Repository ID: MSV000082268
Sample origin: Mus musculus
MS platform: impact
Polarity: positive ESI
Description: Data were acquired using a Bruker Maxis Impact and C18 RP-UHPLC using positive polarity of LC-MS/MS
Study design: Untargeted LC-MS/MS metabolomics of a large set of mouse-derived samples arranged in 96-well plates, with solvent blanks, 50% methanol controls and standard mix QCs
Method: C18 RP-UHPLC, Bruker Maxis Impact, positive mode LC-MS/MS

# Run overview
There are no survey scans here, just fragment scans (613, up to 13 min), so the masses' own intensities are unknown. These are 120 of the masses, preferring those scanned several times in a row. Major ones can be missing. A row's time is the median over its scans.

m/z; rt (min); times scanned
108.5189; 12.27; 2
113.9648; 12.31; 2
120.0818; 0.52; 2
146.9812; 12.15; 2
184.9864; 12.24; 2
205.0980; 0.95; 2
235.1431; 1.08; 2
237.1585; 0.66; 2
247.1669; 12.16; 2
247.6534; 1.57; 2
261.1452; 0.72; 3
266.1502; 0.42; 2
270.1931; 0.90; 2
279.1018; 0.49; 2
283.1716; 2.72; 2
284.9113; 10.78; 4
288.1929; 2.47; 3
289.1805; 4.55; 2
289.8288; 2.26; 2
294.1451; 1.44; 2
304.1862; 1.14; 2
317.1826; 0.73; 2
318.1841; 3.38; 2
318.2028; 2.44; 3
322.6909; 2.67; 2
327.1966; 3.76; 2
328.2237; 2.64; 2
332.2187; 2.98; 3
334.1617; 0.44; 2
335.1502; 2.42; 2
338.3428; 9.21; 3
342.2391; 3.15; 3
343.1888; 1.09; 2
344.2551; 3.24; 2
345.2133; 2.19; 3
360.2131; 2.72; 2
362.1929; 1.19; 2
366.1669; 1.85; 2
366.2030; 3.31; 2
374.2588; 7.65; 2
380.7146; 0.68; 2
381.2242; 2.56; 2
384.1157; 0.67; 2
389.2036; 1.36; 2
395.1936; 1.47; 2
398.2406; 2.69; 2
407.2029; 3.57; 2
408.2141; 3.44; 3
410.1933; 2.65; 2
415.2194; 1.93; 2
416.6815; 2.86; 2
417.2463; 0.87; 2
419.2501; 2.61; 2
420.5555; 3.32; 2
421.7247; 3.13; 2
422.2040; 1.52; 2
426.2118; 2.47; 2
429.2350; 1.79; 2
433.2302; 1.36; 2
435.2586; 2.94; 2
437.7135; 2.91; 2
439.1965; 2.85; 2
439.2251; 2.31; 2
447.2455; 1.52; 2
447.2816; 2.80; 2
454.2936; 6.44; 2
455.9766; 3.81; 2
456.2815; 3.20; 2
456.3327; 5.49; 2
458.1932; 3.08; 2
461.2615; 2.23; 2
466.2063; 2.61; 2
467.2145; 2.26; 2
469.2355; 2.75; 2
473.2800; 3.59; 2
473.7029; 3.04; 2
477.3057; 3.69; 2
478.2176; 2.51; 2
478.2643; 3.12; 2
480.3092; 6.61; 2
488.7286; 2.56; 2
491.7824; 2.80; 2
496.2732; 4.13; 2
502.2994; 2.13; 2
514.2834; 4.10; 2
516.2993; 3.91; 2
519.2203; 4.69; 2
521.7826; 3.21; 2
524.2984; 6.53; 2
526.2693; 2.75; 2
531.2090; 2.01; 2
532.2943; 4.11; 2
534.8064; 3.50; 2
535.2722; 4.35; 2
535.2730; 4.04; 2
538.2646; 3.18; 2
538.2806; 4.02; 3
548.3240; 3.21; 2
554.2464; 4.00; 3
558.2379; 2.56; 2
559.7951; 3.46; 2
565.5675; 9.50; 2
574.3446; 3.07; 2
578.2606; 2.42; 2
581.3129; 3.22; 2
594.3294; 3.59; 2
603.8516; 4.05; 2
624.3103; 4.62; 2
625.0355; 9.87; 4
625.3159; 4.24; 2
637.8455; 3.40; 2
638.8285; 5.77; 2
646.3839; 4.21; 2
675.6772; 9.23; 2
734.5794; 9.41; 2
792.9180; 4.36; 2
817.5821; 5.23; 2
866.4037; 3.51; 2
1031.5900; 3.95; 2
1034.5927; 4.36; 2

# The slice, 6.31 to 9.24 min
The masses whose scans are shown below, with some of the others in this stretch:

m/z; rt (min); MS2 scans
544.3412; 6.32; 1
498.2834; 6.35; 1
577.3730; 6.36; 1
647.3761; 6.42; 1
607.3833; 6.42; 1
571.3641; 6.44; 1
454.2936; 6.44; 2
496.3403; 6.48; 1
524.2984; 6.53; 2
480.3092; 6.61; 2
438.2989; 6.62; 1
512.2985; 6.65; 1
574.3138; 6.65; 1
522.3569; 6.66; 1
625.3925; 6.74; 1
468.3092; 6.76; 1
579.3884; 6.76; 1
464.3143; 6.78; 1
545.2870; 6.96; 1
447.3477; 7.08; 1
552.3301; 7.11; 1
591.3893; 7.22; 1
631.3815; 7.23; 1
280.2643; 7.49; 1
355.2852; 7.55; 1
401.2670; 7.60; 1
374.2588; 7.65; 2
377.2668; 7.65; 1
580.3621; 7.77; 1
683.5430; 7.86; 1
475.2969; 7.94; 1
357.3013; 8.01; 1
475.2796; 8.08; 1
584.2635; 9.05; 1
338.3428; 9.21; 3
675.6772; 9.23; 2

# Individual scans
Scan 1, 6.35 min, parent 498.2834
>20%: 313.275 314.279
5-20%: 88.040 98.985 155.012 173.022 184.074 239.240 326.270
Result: Probably LPS 16:0, C22H44NO9P, as [M+H]+. Confidence 0.76.
Peak assignments: 326.270 = C19H36NO3+ | 313.275 = C19H37O3+ | 184.074 = C5H15NO4P+ | 173.022 = C3H10O6P+ | 155.012 = C3H8O5P+ | 98.985 = H4O4P+ | 88.040 = C3H6NO2+

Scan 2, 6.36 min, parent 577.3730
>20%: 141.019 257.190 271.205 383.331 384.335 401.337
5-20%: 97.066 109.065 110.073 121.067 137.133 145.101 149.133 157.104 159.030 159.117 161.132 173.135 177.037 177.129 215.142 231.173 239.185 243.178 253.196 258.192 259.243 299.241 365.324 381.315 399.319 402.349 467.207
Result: C33H53O8+; most likely C33H52O8 as [M+H]+. No structure assigned. Confidence 0.85. Likely class: Steroids and steroid derivatives.
Peak assignments: 402.349 = C27H46O2+• | 383.331 = C27H43O+ | 381.315 = C27H41O+ | 259.243 = C19H31+ | 257.190 = C18H25O+ | 253.196 = C19H25+ | 177.129 = C12H17O+ | 159.117 = C12H15+ | 159.030 = C6H7O5+ | 149.133 = C11H17+ | 141.019 = C6H5O4+ | 137.133 = C10H17+ | 109.065 = C7H9O+ | 97.066 = C6H9O+

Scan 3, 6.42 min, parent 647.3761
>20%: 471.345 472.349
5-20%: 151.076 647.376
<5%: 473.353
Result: C34H56NaO10+; most likely C34H56O10 as [M+Na]+. No structure assigned. Confidence 0.87.
Peak assignments: 647.376 = C34H56NaO10+ (precursor) | 471.345 = C28H48NaO4+ | 151.076 = C9H11O2+

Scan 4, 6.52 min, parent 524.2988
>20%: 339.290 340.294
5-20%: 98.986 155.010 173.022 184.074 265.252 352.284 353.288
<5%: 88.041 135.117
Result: A weak lead: LPS 18:1, C24H46NO9P, [M+H]+. Confidence 0.67.
Peak assignments: 352.284 = C21H38NO3+ | 339.290 = C21H39O3+ | 184.074 = C5H15NO4P+ | 173.022 = C3H10O6P+ | 135.117 = C10H15+

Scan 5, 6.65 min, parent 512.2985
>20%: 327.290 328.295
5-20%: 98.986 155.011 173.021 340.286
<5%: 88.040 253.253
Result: Probably LPS 17:0, C23H46NO9P, as [M+H]+. Confidence 0.80.
Peak assignments: 340.286 = C20H38NO3+ | 327.290 = C20H39O3+ | 253.253 = C17H33O+ | 155.011 = C3H8O5P+ | 88.040 = C3H6NO2+

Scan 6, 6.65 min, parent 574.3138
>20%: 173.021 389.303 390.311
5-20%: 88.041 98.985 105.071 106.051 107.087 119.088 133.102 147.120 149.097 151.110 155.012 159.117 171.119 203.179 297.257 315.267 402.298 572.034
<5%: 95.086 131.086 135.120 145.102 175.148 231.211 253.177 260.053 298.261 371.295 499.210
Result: The ion is C28H49NO9P+. This scan alone may not settle the call.

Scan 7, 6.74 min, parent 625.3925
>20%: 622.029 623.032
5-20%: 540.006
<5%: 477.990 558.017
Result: Best ion formula, uncertain: C34H57O10+. The call may need more than this one scan. Some main peaks are unassigned, so the spectrum may be mixed.

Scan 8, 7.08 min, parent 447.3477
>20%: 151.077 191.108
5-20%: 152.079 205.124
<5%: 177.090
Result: Tentatively 13'-Carboxy-gamma-tocopherol, Cc1c(O)cc2c(c1C)OC(C)(CCCC(C)CCCC(C)CCCC(C)C(=O)O)CC2 or a related isomer (C28H46O4, [M+H]+). Confidence 0.52. Likely class: Prenol lipids.
Ranked candidates for C28H46O4 [M+H]+: 13'-Carboxy-gamma-tocopherol, Cc1c(O)cc2c(c1C)OC(C)(CCCC(C)CCCC(C)CCCC(C)C(=O)O)CC2 (44%) | CC1=C(C)C(=O)C(CCC(C)CCCC(C)CCCC(C)CCCC(C)C(=O)O)=CC1=O (11%) | COc1cc(C)c2c(c1)CCC(C)(CCCC(C)CCCC(C)CCCC(C)C(=O)O)O2 (3%) | other (42%)
Peak assignments: 191.108 = C12H15O2+ | 151.077 = C9H11O2+

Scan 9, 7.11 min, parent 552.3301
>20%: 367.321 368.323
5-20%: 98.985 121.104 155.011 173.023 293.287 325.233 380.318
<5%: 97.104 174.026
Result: A weak lead: LPS 20:1, C26H50NO9P, [M+H]+. Confidence 0.56.
Peak assignments: 380.318 = C23H42NO3+ | 367.321 = C23H43O3+ | 155.011 = C3H8O5P+ | 98.985 = H4O4P+

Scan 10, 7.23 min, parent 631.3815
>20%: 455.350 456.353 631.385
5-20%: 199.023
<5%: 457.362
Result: C34H56NaO9+; most likely C34H56O9 as [M+Na]+. No structure assigned. Confidence 0.85.
Peak assignments: 631.385 = C34H56NaO9+ (precursor) | 455.350 = C28H48NaO3+ | 199.023 = C6H8NaO6+

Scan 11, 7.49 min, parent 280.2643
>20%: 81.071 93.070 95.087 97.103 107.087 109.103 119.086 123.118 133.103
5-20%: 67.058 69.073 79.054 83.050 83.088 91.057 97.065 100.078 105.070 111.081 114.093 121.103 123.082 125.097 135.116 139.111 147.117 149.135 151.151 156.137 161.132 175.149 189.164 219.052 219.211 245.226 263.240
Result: The ion is C18H34NO+. This scan alone may not settle the call. Some main peaks are unassigned, so the spectrum may be mixed.

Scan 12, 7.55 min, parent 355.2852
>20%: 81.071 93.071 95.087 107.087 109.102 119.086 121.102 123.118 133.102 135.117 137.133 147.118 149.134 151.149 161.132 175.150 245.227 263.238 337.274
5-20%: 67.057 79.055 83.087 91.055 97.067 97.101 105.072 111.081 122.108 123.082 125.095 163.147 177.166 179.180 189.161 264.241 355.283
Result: C21H39O4+; most likely C21H38O4 as [M+H]+. No structure assigned. Confidence 0.94.
Peak assignments: 355.283 = C21H39O4+ (precursor) | 337.274 = C21H37O3+ (H2O lost) | 263.238 = C18H31O+ (C3H8O3 lost) | 245.227 = C18H29+ | 179.180 = C13H23+ | 161.132 = C12H17+ | 151.149 = C11H19+ | 149.134 = C11H17+ | 147.118 = C11H15+ | 137.133 = C10H17+ | 135.117 = C10H15+ | 133.102 = C10H13+ | 123.118 = C9H15+ | 121.102 = C9H13+ | 119.086 = C9H11+ | 111.081 = C7H11O+ | 109.102 = C8H13+ | 107.087 = C8H11+ | 97.101 = C7H13+ | 93.071 = C7H9+ | 91.055 = C7H7+ | 83.087 = C6H11+ | 81.071 = C6H9+ | 79.055 = C6H7+

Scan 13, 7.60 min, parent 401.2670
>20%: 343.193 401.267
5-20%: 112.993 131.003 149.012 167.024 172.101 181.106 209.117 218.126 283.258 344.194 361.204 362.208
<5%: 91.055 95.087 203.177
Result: The ion is C23H38NaO4+. Another ion of the same compound would help confirm this.

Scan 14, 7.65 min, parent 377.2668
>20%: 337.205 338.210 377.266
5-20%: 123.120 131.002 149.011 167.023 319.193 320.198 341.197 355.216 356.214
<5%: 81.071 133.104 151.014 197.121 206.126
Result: The ion is C21H38NaO4+. Another ion of the same compound would help confirm this. Some main peaks are unassigned, so the spectrum may be mixed.

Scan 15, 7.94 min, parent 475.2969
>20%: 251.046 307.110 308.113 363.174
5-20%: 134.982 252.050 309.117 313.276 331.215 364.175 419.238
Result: C28H44O4P+; most likely C28H43O4P as [M+H]+. No structure assigned. Confidence 0.90. Likely class: Organic phosphoric acids and derivatives.
Peak assignments: 419.238 = C24H36O4P+ (C4H8 lost) | 363.174 = C20H28O4P+ | 307.110 = C16H20O4P+ | 251.046 = C12H12O4P+

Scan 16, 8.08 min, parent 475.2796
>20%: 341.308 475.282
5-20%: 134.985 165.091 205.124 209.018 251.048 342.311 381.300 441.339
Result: C22H45NaO7P+; most likely C22H45O7P as [M+Na]+. No structure assigned. Confidence 0.78. Likely class: Glycerophospholipids.
Ranked candidates for C22H45O7P [M+Na]+: CCCCCCCCCCCCCCCCCC(=O)OCC(O)COP(=O)(O)OC (46%) | CCCCCCCCCCCCCCCCOCC(COP(=O)(O)OC)OC(C)=O (in silico) (4%) | other (50%)
Peak assignments: 475.282 = C22H45NaO7P+ (precursor) | 381.300 = C21H42NaO4+ (CH3O3P lost) | 341.308 = C21H41O3+ | 205.124 = C13H17O2+ | 165.091 = C10H13O2+ | 134.985 = C3H4O4P+

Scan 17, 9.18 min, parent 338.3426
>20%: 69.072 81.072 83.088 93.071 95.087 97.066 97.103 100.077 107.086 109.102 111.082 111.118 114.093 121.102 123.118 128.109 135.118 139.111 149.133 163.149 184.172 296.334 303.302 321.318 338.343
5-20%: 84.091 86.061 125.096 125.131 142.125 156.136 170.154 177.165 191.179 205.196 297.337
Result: The ion is C22H44NO+. Confidence 1.00. Likely class: Fatty Acyls.
Peak assignments: 338.343 = C22H44NO+ (precursor) | 296.334 = C20H42N+ (C2H2O lost) | 177.165 = C13H21+ | 170.154 = C10H20NO+ | 163.149 = C12H19+ | 149.133 = C11H17+ | 135.118 = C10H15+ | 125.096 = C8H13O+ | 123.118 = C9H15+ | 121.102 = C9H13+ | 114.093 = C6H12NO+ | 111.118 = C8H15+ | 111.082 = C7H11O+ | 109.102 = C8H13+ | 107.086 = C8H11+ | 100.077 = C5H10NO+ | 97.066 = C6H9O+ | 95.087 = C7H11+ | 86.061 = C4H8NO+

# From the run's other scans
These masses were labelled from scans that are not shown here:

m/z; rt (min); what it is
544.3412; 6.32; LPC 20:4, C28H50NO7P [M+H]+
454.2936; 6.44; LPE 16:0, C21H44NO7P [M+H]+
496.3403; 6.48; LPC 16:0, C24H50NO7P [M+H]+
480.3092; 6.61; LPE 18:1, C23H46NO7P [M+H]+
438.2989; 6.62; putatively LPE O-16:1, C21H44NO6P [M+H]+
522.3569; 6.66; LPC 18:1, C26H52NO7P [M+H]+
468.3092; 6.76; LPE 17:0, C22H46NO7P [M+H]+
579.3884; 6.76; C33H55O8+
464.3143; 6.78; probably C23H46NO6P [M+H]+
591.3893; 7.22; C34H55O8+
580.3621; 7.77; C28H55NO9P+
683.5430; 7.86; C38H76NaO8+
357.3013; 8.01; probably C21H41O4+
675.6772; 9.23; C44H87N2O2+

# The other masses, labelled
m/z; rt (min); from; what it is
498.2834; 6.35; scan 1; likely LPS 16:0, C22H44NO9P [M+H]+
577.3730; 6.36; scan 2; probably C33H52O8 [M+H]+
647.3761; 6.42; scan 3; probably C34H56O10 [M+Na]+
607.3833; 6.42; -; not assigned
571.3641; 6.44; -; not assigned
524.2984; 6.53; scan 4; tentatively LPS 18:1, C24H46NO9P [M+H]+
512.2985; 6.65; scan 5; likely LPS 17:0, C23H46NO9P [M+H]+
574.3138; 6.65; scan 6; probably C28H49NO9P+
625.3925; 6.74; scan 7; tentatively C34H57O10+ (the spectrum may be mixed)
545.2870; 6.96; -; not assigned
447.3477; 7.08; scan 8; tentatively 13'-Carboxy-gamma-tocopherol or an isomer, C28H46O4 [M+H]+
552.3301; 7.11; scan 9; tentatively LPS 20:1, C26H50NO9P [M+H]+
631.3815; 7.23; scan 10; probably C34H56O9 [M+Na]+
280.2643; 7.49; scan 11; probably C18H34NO+ (the spectrum may be mixed)
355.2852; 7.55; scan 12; probably C21H38O4 [M+H]+
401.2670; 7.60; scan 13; probably C23H38NaO4+
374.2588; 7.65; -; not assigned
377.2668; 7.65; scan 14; probably C21H38NaO4+ (the spectrum may be mixed)
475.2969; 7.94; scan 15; probably C28H43O4P [M+H]+
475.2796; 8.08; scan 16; probably C22H45O7P [M+Na]+
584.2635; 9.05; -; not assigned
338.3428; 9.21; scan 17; C22H44NO+